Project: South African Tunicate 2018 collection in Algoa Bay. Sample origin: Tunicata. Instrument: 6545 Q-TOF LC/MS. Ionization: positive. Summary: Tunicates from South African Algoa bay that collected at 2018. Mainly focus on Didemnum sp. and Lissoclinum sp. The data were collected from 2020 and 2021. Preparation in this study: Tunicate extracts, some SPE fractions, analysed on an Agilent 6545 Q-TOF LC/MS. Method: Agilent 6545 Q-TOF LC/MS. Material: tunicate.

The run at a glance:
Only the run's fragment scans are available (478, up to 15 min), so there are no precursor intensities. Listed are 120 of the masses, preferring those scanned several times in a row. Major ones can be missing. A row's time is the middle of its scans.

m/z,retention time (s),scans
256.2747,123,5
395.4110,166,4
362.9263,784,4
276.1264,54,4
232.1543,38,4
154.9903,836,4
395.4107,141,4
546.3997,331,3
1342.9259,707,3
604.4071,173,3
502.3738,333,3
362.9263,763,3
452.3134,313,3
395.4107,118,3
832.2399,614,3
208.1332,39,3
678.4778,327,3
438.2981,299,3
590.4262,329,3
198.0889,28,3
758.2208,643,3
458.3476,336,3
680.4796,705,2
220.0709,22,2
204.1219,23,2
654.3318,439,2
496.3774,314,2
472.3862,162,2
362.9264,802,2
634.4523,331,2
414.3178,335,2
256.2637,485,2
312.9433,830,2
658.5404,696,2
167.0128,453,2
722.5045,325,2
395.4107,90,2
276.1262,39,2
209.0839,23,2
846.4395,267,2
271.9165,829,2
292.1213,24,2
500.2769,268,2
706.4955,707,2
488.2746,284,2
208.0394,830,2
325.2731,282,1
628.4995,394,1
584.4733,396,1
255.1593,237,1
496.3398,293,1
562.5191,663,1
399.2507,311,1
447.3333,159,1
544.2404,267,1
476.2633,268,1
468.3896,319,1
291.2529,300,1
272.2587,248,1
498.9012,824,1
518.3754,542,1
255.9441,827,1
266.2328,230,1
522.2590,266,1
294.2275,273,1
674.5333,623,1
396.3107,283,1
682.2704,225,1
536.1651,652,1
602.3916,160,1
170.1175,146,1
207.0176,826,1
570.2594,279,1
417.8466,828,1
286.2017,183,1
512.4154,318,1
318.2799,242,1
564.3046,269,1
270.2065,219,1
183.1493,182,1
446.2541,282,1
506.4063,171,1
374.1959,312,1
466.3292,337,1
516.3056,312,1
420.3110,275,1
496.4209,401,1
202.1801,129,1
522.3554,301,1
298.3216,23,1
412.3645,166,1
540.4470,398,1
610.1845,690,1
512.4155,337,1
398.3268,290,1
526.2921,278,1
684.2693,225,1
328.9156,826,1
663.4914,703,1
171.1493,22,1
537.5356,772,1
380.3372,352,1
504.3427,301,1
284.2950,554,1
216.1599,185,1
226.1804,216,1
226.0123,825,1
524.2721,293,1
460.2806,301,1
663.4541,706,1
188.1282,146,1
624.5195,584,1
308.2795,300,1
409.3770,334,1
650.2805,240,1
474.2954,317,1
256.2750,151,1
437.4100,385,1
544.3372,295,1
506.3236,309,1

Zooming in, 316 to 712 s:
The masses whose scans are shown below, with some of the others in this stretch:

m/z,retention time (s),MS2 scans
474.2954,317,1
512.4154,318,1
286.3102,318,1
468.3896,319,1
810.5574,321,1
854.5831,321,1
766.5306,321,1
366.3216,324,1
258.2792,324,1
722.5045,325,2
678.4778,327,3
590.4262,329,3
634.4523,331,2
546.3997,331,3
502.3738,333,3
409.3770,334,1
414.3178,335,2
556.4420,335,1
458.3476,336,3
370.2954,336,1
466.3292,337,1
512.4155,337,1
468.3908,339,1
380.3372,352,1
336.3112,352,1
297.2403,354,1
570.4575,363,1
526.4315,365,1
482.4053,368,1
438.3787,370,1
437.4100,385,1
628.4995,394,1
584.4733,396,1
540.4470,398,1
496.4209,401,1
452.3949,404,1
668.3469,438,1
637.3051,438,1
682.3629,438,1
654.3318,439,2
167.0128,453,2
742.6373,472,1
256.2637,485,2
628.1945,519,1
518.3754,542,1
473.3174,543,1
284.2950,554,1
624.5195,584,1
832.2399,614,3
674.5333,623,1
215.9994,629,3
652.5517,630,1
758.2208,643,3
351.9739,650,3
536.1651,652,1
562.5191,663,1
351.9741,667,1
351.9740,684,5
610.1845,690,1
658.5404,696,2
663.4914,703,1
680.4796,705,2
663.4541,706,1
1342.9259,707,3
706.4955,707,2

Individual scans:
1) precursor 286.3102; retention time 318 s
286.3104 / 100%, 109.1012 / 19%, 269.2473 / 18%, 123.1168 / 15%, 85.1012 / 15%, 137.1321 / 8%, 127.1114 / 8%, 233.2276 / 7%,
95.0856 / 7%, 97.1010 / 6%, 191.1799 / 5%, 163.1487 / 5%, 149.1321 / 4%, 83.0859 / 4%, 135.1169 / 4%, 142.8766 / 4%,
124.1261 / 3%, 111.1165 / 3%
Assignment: Tentative composition C18H40NO+. Estimated probability 0.65.
Peak formulas, by exact mass: m/z 286.3104 C18H40NO+ precursor | m/z 137.1321 C10H17+ | m/z 127.1114 C8H15O+ | m/z 123.1168 C9H15+ | m/z 111.1165 C8H15+ | m/z 109.1012 C8H13+ | m/z 97.1010 C7H13+ | m/z 95.0856 C7H11+ | m/z 85.1012 C6H13+ | m/z 83.0859 C6H11+

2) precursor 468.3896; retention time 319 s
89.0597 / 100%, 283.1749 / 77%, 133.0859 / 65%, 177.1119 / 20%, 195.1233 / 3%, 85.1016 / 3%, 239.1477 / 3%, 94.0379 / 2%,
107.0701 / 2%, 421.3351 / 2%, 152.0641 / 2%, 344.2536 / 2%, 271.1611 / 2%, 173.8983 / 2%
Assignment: Ion C24H54NO7+, likely [M+NH4]+ of C24H50O7; structure open. Estimated probability 0.84. Likely class: Organooxygen compounds.
Ranked candidates for C24H50O7 [M+NH4]+: Hexaethylene glycol monododecyl ether, CCCCCCCCCCCCOCCOCCOCCOCCOCCOCCO: 0.38 | CCCCCCCCCCC(C)OCCOCCOCCOCCOCCOCCO (in silico): 0.05 | other: 0.57
Peak formulas, by exact mass: m/z 283.1749 C12H27O7+ (loss of C12H27N)

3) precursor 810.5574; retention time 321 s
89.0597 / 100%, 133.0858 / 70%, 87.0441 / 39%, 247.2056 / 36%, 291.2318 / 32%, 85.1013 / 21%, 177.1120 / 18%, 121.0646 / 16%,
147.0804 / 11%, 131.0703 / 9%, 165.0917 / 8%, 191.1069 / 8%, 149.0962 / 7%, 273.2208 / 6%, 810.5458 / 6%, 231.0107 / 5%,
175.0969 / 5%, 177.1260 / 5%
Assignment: [M+NH4]+ of C41H76O14; a weak lead is CCCCCCCCCc1ccc(OCCOCCOCCOCCOCCOCCOCCOCCOCCOCCOCCOCCOCCO)cc1 or something close to it. Estimated probability 0.52.
Ranked candidates for C41H76O14 [M+NH4]+: CCCCCCCCCc1ccc(OCCOCCOCCOCCOCCOCCOCCOCCOCCOCCOCCOCCOCCO)cc1: 0.23 | CCCCCCC(C)(C)c1ccc(OCCOCCOCCOCCOCCOCCOCCOCCOCCOCCOCCOCCOCCO)cc1: 0.05 | CCC(C)CCC(CC)c1ccc(OCCOCCOCCOCCOCCOCCOCCOCCOCCOCCOCCOCCOCCO)cc1: 0.05 | CCCCCC(C)(CC)c1ccc(OCCOCCOCCOCCOCCOCCOCCOCCOCCOCCOCCOCCOCCO)cc1: 0.03 | other: 0.64
Peak formulas, by exact mass: m/z 291.2318 C19H31O2+ | m/z 273.2208 C19H29O+ | m/z 247.2056 C17H27O+ | m/z 191.1069 C12H15O2+ | m/z 177.1120 C8H17O4+ | m/z 175.0969 C8H15O4+ | m/z 165.0917 C10H13O2+ | m/z 149.0962 C10H13O+ | m/z 147.0804 C10H11O+ | m/z 133.0858 C6H13O3+ | m/z 131.0703 C6H11O3+ | m/z 121.0646 C8H9O+ | m/z 89.0597 C4H9O2+ | m/z 87.0441 C4H7O2+ | m/z 85.1013 C6H13+

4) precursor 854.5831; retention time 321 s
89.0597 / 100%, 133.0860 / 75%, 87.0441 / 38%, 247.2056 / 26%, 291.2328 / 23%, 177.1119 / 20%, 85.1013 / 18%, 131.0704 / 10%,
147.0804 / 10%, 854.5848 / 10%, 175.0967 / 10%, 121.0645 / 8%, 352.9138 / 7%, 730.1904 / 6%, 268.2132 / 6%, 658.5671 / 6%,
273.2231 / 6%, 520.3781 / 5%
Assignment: [M+NH4]+ of C43H80O15; a weak lead is CCCCCCCCCc1ccc(OCCOCCOCCOCCOCCOCCOCCOCCOCCOCCOCCOCCOCCOCCO)cc1 or something close to it. Estimated probability 0.52.
Ranked candidates for C43H80O15 [M+NH4]+: CCCCCCCCCc1ccc(OCCOCCOCCOCCOCCOCCOCCOCCOCCOCCOCCOCCOCCOCCO)cc1: 0.33 | CCC(C)CCC(CC)c1ccc(OCCOCCOCCOCCOCCOCCOCCOCCOCCOCCOCCOCCOCCOCCO)cc1: 0.06 | CCCCCCC(C)(C)c1ccc(OCCOCCOCCOCCOCCOCCOCCOCCOCCOCCOCCOCCOCCOCCO)cc1: 0.04 | other: 0.57
Peak formulas, by exact mass: m/z 854.5848 C43H84NO15+ precursor | m/z 291.2328 C19H31O2+ | m/z 247.2056 C17H27O+ | m/z 177.1119 C8H17O4+ | m/z 175.0967 C8H15O4+ | m/z 147.0804 C10H11O+ | m/z 133.0860 C6H13O3+ | m/z 131.0704 C6H11O3+ | m/z 121.0645 C8H9O+ | m/z 89.0597 C4H9O2+ | m/z 87.0441 C4H7O2+ | m/z 85.1013 C6H13+

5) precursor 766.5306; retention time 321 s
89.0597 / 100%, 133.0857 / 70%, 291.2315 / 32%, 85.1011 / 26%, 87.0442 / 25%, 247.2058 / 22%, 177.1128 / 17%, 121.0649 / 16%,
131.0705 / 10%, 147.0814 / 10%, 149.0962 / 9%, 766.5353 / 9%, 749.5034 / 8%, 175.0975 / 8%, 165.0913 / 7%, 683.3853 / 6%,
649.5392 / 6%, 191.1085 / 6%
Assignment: [M+NH4]+ of C39H72O13; a weak lead is CCCCCCCCCc1ccc(OCCOCCOCCOCCOCCOCCOCCOCCOCCOCCOCCOCCO)cc1 or something close to it. Estimated probability 0.52.
Ranked candidates for C39H72O13 [M+NH4]+: CCCCCCCCCc1ccc(OCCOCCOCCOCCOCCOCCOCCOCCOCCOCCOCCOCCO)cc1: 0.33 | CCCCCCC(C)(C)c1ccc(OCCOCCOCCOCCOCCOCCOCCOCCOCCOCCOCCOCCO)cc1: 0.04 | other: 0.63
Peak formulas, by exact mass: m/z 766.5353 C39H76NO13+ precursor | m/z 749.5034 C39H73O13+ (loss of NH3) | m/z 291.2315 C19H31O2+ | m/z 247.2058 C17H27O+ | m/z 177.1128 C8H17O4+ | m/z 165.0913 C10H13O2+ | m/z 149.0962 C10H13O+ | m/z 133.0857 C6H13O3+ | m/z 131.0705 C6H11O3+ | m/z 121.0649 C8H9O+ | m/z 89.0597 C4H9O2+ | m/z 87.0442 C4H7O2+ | m/z 85.1011 C6H13+

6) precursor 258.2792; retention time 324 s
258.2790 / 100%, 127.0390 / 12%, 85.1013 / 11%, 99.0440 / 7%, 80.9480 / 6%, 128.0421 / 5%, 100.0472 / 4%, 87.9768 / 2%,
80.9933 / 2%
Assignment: Tentative composition C16H36NO+.

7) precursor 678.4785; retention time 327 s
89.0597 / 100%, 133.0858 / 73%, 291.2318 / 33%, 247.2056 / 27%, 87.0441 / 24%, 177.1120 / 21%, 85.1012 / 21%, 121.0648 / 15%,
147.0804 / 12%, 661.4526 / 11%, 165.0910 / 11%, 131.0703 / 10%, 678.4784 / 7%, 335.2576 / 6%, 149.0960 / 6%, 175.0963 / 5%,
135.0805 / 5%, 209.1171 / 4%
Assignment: [M+NH4]+ of C35H64O11; a weak lead is CCCCCCCCCc1ccc(OCCOCCOCCOCCOCCOCCOCCOCCOCCOCCO)cc1 or something close to it. Estimated probability 0.52. Likely class: Phenol ethers.
Ranked candidates for C35H64O11 [M+NH4]+: CCCCCCCCCc1ccc(OCCOCCOCCOCCOCCOCCOCCOCCOCCOCCO)cc1: 0.18 | CCCCCCC(C)(C)c1ccc(OCCOCCOCCOCCOCCOCCOCCOCCOCCOCCO)cc1: 0.14 | CC(C)CC(C)CC(C)c1ccc(OCCOCCOCCOCCOCCOCCOCCOCCOCCOCCO)cc1: 0.06 | other: 0.62
Peak formulas, by exact mass: m/z 678.4784 C35H68NO11+ precursor | m/z 661.4526 C35H65O11+ (loss of NH3) | m/z 335.2576 C21H35O3+ | m/z 291.2318 C19H31O2+ | m/z 247.2056 C17H27O+ | m/z 209.1171 C12H17O3+ | m/z 177.1120 C8H17O4+ | m/z 175.0963 C8H15O4+ | m/z 165.0910 C10H13O2+ | m/z 149.0960 C10H13O+ | m/z 147.0804 C10H11O+ | m/z 135.0805 C9H11O+ | m/z 133.0858 C6H13O3+ | m/z 131.0703 C6H11O3+ | m/z 121.0648 C8H9O+ | m/z 89.0597 C4H9O2+ | m/z 87.0441 C4H7O2+ | m/z 85.1012 C6H13+

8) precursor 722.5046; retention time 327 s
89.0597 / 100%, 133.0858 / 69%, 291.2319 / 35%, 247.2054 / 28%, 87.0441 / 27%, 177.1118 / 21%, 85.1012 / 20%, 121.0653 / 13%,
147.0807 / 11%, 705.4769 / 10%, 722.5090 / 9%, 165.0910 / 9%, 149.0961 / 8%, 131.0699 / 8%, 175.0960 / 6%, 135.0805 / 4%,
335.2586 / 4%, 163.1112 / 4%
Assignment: [M+NH4]+ of C37H68O12; a weak lead is CCCCCCCCCc1ccc(OCCOCCOCCOCCOCCOCCOCCOCCOCCOCCOCCO)cc1 or something close to it. Estimated probability 0.52. Likely class: Phenol ethers.
Ranked candidates for C37H68O12 [M+NH4]+: CCCCCCCCCc1ccc(OCCOCCOCCOCCOCCOCCOCCOCCOCCOCCOCCO)cc1: 0.37 | CCCCCCC(C)(C)c1ccc(OCCOCCOCCOCCOCCOCCOCCOCCOCCOCCOCCO)cc1: 0.11 | CCC(C)CCC(CC)c1ccc(OCCOCCOCCOCCOCCOCCOCCOCCOCCOCCOCCO)cc1: 0.06 | other: 0.46
Peak formulas, by exact mass: m/z 722.5090 C37H72NO12+ precursor | m/z 705.4769 C37H69O12+ (loss of NH3) | m/z 335.2586 C21H35O3+ | m/z 291.2319 C19H31O2+ | m/z 247.2054 C17H27O+ | m/z 177.1118 C8H17O4+ | m/z 175.0960 C8H15O4+ | m/z 165.0910 C10H13O2+ | m/z 163.1112 C11H15O+ | m/z 149.0961 C10H13O+ | m/z 147.0807 C10H11O+ | m/z 135.0805 C9H11O+ | m/z 133.0858 C6H13O3+ | m/z 131.0699 C6H11O3+ | m/z 121.0653 C8H9O+ | m/z 89.0597 C4H9O2+ | m/z 87.0441 C4H7O2+ | m/z 85.1012 C6H13+

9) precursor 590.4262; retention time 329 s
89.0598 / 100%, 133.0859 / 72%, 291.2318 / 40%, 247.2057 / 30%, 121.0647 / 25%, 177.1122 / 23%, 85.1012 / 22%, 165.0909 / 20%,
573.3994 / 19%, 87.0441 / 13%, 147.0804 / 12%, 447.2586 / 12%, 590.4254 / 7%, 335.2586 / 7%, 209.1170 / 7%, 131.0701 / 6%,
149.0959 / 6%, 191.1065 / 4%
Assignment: [M+NH4]+ of C31H56O9; a weak lead is CCCCCCCCCc1ccc(OCCOCCOCCOCCOCCOCCOCCOCCO)cc1 or something close to it. Estimated probability 0.52. Likely class: Phenol ethers.
Ranked candidates for C31H56O9 [M+NH4]+: CCCCCCCCCc1ccc(OCCOCCOCCOCCOCCOCCOCCOCCO)cc1: 0.30 | CCCCCCC(C)(C)c1ccc(OCCOCCOCCOCCOCCOCCOCCOCCO)cc1: 0.20 | other: 0.50
Peak formulas, by exact mass: m/z 590.4254 C31H60NO9+ precursor | m/z 573.3994 C31H57O9+ (loss of NH3) | m/z 447.2586 C22H39O9+ (loss of C9H21N) | m/z 291.2318 C19H31O2+ | m/z 247.2057 C17H27O+ | m/z 209.1170 C12H17O3+ | m/z 191.1065 C12H15O2+ | m/z 165.0909 C10H13O2+ | m/z 149.0959 C10H13O+ | m/z 147.0804 C10H11O+ | m/z 131.0701 C6H11O3+ | m/z 121.0647 C8H9O+ | m/z 87.0441 C4H7O2+ | m/z 85.1012 C6H13+

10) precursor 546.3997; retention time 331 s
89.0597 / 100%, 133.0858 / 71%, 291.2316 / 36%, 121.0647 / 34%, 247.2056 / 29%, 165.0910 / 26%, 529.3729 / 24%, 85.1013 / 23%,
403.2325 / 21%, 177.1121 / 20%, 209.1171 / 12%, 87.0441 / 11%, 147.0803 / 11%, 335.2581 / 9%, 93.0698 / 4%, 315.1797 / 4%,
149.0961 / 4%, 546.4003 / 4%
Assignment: [M+NH4]+ of C29H52O8; a weak lead is CCCCCCCCCc1ccc(OCCOCCOCCOCCOCCOCCOCCO)cc1 or something close to it. Estimated probability 0.52. Likely class: Benzene and substituted derivatives.
Ranked candidates for C29H52O8 [M+NH4]+: CCCCCCCCCc1ccc(OCCOCCOCCOCCOCCOCCOCCO)cc1: 0.22 | CCCCCCC(C)(C)c1ccc(OCCOCCOCCOCCOCCOCCOCCO)cc1: 0.18 | other: 0.60
Peak formulas, by exact mass: m/z 546.4003 C29H56NO8+ precursor | m/z 529.3729 C29H53O8+ (loss of NH3) | m/z 403.2325 C20H35O8+ (loss of C9H21N) | m/z 315.1797 C16H27O6+ | m/z 291.2316 C19H31O2+ | m/z 247.2056 C17H27O+ | m/z 209.1171 C12H17O3+ | m/z 165.0910 C10H13O2+ | m/z 147.0803 C10H11O+ | m/z 121.0647 C8H9O+ | m/z 93.0698 C7H9+ | m/z 87.0441 C4H7O2+ | m/z 85.1013 C6H13+

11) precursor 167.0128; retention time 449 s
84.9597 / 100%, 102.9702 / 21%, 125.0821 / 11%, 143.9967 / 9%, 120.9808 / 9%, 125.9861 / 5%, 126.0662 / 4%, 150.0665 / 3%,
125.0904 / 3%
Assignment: Likely inorganic or metal-containing ion. Estimated probability 0.80.

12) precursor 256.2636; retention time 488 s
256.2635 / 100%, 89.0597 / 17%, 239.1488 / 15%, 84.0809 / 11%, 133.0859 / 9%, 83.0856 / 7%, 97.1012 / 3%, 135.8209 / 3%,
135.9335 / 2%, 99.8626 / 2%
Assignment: Tentative composition C16H34NO+.

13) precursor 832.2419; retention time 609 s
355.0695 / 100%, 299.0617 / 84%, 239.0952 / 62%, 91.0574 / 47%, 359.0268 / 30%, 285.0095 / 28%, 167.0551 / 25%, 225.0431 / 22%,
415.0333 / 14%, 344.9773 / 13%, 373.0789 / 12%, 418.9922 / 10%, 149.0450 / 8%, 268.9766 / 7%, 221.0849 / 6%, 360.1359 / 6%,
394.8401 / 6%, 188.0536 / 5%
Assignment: Likely siloxane background ion. Estimated probability 0.95.

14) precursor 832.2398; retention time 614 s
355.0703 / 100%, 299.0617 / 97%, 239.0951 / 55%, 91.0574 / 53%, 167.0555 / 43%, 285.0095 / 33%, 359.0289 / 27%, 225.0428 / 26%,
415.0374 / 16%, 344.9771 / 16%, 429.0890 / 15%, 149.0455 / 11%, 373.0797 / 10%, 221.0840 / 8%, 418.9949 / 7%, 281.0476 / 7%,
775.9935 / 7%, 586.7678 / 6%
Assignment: Likely siloxane background ion. Estimated probability 0.95.

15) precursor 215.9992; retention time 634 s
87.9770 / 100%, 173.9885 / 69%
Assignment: Likely inorganic or metal-containing ion. Estimated probability 0.65.

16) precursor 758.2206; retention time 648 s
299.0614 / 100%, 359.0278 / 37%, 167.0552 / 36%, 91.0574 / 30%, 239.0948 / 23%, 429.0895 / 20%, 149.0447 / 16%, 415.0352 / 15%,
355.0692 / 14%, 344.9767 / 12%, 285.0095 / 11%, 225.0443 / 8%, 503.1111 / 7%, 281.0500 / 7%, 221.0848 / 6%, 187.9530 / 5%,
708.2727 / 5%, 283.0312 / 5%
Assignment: Likely siloxane background ion. Estimated probability 0.95.

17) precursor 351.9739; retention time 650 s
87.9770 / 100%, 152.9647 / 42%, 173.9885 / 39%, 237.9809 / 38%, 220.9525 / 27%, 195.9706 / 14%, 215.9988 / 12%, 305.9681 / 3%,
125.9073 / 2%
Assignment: Likely inorganic or metal-containing ion. Estimated probability 0.80.

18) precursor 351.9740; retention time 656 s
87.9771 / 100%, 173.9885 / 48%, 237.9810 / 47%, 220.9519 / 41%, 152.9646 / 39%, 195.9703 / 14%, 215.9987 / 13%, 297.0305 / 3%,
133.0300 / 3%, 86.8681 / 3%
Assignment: Likely inorganic or metal-containing ion. Estimated probability 0.80.

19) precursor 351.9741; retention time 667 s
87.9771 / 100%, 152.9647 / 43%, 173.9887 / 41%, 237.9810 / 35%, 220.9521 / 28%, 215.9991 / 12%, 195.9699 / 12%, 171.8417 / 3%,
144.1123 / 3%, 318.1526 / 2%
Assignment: Likely inorganic or metal-containing ion. Estimated probability 0.80.

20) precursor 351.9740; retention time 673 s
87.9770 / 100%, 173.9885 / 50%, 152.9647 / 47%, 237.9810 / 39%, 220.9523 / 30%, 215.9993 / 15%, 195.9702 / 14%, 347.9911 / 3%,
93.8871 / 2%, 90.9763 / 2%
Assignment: Likely inorganic or metal-containing ion. Estimated probability 0.80.

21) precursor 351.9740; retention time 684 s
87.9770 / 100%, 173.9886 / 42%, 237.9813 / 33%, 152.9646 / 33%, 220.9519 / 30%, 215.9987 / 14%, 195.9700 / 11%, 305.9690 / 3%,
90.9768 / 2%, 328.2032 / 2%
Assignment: Likely inorganic or metal-containing ion. Estimated probability 0.80.

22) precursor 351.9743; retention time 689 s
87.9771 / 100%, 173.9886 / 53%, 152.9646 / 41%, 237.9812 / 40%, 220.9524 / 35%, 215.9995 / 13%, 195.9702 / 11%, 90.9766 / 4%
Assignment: Likely inorganic or metal-containing ion. Estimated probability 0.80.

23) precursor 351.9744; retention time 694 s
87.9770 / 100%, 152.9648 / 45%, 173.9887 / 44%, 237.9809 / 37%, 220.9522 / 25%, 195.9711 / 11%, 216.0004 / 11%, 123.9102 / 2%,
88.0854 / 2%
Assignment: Likely inorganic or metal-containing ion. Estimated probability 0.80.

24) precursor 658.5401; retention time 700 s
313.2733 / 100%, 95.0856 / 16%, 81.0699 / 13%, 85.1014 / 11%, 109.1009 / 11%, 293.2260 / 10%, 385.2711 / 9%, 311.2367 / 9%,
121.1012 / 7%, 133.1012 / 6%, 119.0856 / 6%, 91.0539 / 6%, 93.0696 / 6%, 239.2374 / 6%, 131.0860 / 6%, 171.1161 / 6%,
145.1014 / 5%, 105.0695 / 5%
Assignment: Tentative composition C41H72NO5+.
Peak formulas, by exact mass: m/z 313.2733 C19H37O3+ | m/z 311.2367 C22H31O+ | m/z 293.2260 C22H29+ | m/z 239.2374 C16H31O+ | m/z 171.1161 C13H15+ | m/z 145.1014 C11H13+ | m/z 133.1012 C10H13+ | m/z 131.0860 C10H11+ | m/z 121.1012 C9H13+ | m/z 119.0856 C9H11+ | m/z 109.1009 C8H13+ | m/z 105.0695 C8H9+ | m/z 95.0856 C7H11+ | m/z 93.0696 C7H9+ | m/z 91.0539 C7H7+ | m/z 85.1014 C6H13+ | m/z 81.0699 C6H9+

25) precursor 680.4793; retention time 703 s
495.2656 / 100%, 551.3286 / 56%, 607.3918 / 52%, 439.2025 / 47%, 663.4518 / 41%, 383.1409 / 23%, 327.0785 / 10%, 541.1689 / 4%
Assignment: Likely Tris(2,4-di-tert-butylphenyl)phosphate, CC(C)(C)c1ccc(OP(=O)(Oc2ccc(C(C)(C)C)cc2C(C)(C)C)Oc2ccc(C(C)(C)C)cc2C(C)(C)C)c(C(C)(C)C)c1 (C42H63O4P, [M+NH4]+). Estimated probability 0.84. Likely class: Organic phosphoric acids and derivatives.
Ranked candidates for C42H63O4P [M+NH4]+: Tris(2,4-di-tert-butylphenyl)phosphate, CC(C)(C)c1ccc(OP(=O)(Oc2ccc(C(C)(C)C)cc2C(C)(C)C)Oc2ccc(C(C)(C)C)cc2C(C)(C)C)c(C(C)(C)C)c1: 0.84 | other: 0.16
Peak formulas, by exact mass: m/z 663.4518 C42H64O4P+ (loss of NH3) | m/z 607.3918 C38H56O4P+ (loss of C4H11N) | m/z 551.3286 C34H48O4P+ (loss of C8H19N) | m/z 495.2656 C30H40O4P+ (loss of C12H27N) | m/z 439.2025 C26H32O4P+ | m/z 383.1409 C22H24O4P+ | m/z 327.0785 C18H16O4P+

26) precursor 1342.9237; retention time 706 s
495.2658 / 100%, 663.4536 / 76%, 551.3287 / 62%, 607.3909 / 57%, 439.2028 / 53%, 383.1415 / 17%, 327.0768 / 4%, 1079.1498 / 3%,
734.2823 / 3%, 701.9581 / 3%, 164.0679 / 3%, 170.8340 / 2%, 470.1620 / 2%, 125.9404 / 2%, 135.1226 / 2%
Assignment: Elutes with scan 25, and the two masses fit one molecule, C42H63O4P, as [M+NH4]+ there and [2M+NH4]+ here. The ion is then C84H130NO8P2+.

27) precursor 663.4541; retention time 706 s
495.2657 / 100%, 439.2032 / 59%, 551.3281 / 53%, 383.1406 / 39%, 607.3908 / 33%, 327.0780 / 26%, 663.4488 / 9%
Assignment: Appears at about the same time as scan 25, and together they fit one molecule, C42H63O4P, as [M+NH4]+ there and [M+H]+ here. C42H63O4P, seen as [M+H]+. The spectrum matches Tris(2,4-di-tert-butylphenyl)phosphate, CC(C)(C)c1ccc(OP(=O)(Oc2ccc(C(C)(C)C)cc2C(C)(C)C)Oc2ccc(C(C)(C)C)cc2C(C)(C)C)c(C(C)(C)C)c1 (MSI level 2). Compound class: Organic acids and derivatives / Organic phosphoric acids and derivatives.
Peak formulas, by exact mass: m/z 663.4488 C42H64O4P+ precursor | m/z 607.3908 C38H56O4P+ (loss of C4H8) | m/z 551.3281 C34H48O4P+ (loss of C8H16) | m/z 495.2657 C30H40O4P+ (loss of C12H24) | m/z 439.2032 C26H32O4P+ | m/z 383.1406 C22H24O4P+

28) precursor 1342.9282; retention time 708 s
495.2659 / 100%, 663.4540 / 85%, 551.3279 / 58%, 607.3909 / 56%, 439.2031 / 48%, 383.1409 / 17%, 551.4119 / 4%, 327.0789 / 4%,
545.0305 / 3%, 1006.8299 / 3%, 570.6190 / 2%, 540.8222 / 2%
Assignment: Elutes with scan 25, and the two masses fit one molecule, C42H63O4P, as [M+NH4]+ there and [2M+NH4]+ here. That would make the ion C84H130NO8P2+.

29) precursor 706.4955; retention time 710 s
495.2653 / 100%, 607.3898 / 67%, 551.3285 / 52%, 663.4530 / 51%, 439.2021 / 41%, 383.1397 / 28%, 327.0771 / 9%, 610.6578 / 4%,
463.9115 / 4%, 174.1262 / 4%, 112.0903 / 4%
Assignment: Ranked ion formulas (unconfirmed): C44H69NO4P+, score 0.12.

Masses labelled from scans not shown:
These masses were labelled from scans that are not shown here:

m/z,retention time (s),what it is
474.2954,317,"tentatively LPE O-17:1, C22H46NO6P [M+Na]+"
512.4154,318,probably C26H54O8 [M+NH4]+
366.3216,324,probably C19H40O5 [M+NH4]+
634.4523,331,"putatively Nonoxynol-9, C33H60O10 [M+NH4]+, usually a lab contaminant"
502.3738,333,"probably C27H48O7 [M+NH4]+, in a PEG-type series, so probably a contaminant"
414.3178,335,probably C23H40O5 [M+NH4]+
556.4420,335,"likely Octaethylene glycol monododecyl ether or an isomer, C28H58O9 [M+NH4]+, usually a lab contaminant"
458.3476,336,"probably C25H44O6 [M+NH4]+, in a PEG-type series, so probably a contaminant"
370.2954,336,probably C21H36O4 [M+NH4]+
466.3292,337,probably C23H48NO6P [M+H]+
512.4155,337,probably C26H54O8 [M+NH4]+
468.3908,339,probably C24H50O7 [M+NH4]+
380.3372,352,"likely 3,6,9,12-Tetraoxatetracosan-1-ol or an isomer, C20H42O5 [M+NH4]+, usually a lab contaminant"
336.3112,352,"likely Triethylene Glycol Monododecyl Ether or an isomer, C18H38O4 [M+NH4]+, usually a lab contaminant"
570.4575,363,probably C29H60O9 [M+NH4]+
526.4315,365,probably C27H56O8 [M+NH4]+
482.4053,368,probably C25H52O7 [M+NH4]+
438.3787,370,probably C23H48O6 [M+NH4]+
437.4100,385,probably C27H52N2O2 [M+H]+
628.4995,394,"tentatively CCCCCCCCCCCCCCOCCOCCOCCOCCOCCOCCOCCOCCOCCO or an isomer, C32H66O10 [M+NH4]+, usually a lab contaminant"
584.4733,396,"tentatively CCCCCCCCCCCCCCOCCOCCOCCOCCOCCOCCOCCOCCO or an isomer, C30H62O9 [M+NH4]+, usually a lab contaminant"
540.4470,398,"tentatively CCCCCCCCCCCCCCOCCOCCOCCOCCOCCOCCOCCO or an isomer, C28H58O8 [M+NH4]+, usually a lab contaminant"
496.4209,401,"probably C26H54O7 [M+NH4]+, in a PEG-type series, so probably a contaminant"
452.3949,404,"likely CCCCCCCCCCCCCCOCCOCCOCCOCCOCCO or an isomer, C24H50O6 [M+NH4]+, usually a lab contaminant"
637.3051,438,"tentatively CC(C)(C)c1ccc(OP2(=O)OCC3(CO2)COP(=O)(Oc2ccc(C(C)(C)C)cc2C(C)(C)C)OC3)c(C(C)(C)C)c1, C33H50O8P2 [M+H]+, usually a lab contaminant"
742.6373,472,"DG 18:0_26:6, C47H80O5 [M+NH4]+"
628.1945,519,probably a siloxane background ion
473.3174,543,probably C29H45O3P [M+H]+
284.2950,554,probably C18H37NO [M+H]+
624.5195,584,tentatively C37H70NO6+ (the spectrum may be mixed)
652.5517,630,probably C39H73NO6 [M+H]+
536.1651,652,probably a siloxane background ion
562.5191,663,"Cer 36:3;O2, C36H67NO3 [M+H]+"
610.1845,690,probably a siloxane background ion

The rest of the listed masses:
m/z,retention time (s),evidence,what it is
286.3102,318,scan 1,tentatively C18H40NO+
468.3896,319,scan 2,probably C24H50O7 [M+NH4]+
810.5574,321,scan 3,"tentatively CCCCCCCCCc1ccc(OCCOCCOCCOCCOCCOCCOCCOCCOCCOCCOCCOCCOCCO)cc1 or an isomer, C41H76O14 [M+NH4]+, usually a lab contaminant"
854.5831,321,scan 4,"tentatively CCCCCCCCCc1ccc(OCCOCCOCCOCCOCCOCCOCCOCCOCCOCCOCCOCCOCCOCCO)cc1 or an isomer, C43H80O15 [M+NH4]+, usually a lab contaminant"
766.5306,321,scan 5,"tentatively CCCCCCCCCc1ccc(OCCOCCOCCOCCOCCOCCOCCOCCOCCOCCOCCOCCO)cc1 or an isomer, C39H72O13 [M+NH4]+, usually a lab contaminant"
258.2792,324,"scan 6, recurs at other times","tentatively C16H36NO+ (perhaps background, or a peak's tail)"
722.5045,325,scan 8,"tentatively CCCCCCCCCc1ccc(OCCOCCOCCOCCOCCOCCOCCOCCOCCOCCOCCO)cc1 or an isomer, C37H68O12 [M+NH4]+, usually a lab contaminant"
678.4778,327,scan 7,"tentatively CCCCCCCCCc1ccc(OCCOCCOCCOCCOCCOCCOCCOCCOCCOCCO)cc1 or an isomer, C35H64O11 [M+NH4]+, usually a lab contaminant"
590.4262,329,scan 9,"tentatively CCCCCCCCCc1ccc(OCCOCCOCCOCCOCCOCCOCCOCCO)cc1 or an isomer, C31H56O9 [M+NH4]+, usually a lab contaminant"
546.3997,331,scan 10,"tentatively CCCCCCCCCc1ccc(OCCOCCOCCOCCOCCOCCOCCO)cc1 or an isomer, C29H52O8 [M+NH4]+, usually a lab contaminant"
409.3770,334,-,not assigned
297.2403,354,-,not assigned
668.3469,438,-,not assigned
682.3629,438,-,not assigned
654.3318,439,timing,"probably [M+NH4]+ of the molecule that gives 637.3051 (C33H50O8P2), usually a lab contaminant"
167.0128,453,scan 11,probably an inorganic or metal-containing ion
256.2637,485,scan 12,tentatively C16H34NO+
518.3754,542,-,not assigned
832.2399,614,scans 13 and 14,probably a siloxane background ion
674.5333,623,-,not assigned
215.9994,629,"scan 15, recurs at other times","probably an inorganic or metal-containing ion (perhaps background, or a peak's tail)"
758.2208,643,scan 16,probably a siloxane background ion
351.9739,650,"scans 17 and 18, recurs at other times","probably an inorganic or metal-containing ion (perhaps background, or a peak's tail)"
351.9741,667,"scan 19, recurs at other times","probably an inorganic or metal-containing ion (perhaps background, or a peak's tail)"
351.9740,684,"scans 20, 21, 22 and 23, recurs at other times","probably an inorganic or metal-containing ion (perhaps background, or a peak's tail)"
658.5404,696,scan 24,tentatively C41H72NO5+
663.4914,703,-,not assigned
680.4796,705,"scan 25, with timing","probably [M+NH4]+ of the molecule that gives 663.4541 (putatively Tris(2,4-di-tert-butylphenyl)phosphate), usually a lab contaminant"
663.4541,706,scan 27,"putatively Tris(2,4-di-tert-butylphenyl)phosphate, C42H63O4P [M+H]+, usually a lab contaminant"
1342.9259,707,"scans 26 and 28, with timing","probably [2M+NH4]+ of the molecule that gives 663.4541 (putatively Tris(2,4-di-tert-butylphenyl)phosphate), usually a lab contaminant"
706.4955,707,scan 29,not assigned

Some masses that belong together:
- At 438 s, 2 masses probably come from one molecule, tentatively CC(C)(C)c1ccc(OP2(=O)OCC3(CO2)COP(=O)(Oc2ccc(C(C)(C)C)cc2C(C)(C)C)OC3)c(C(C)(C)C)c1 (C33H50O8P2), usually a lab contaminant: 637.3051 [M+H]+ and 654.3318 [M+NH4]+.
- At 706 s, 3 masses probably come from one molecule, putatively Tris(2,4-di-tert-butylphenyl)phosphate (C42H63O4P), usually a lab contaminant: 663.4541 [M+H]+, 680.4796 [M+NH4]+ and 1342.9259 [2M+NH4]+.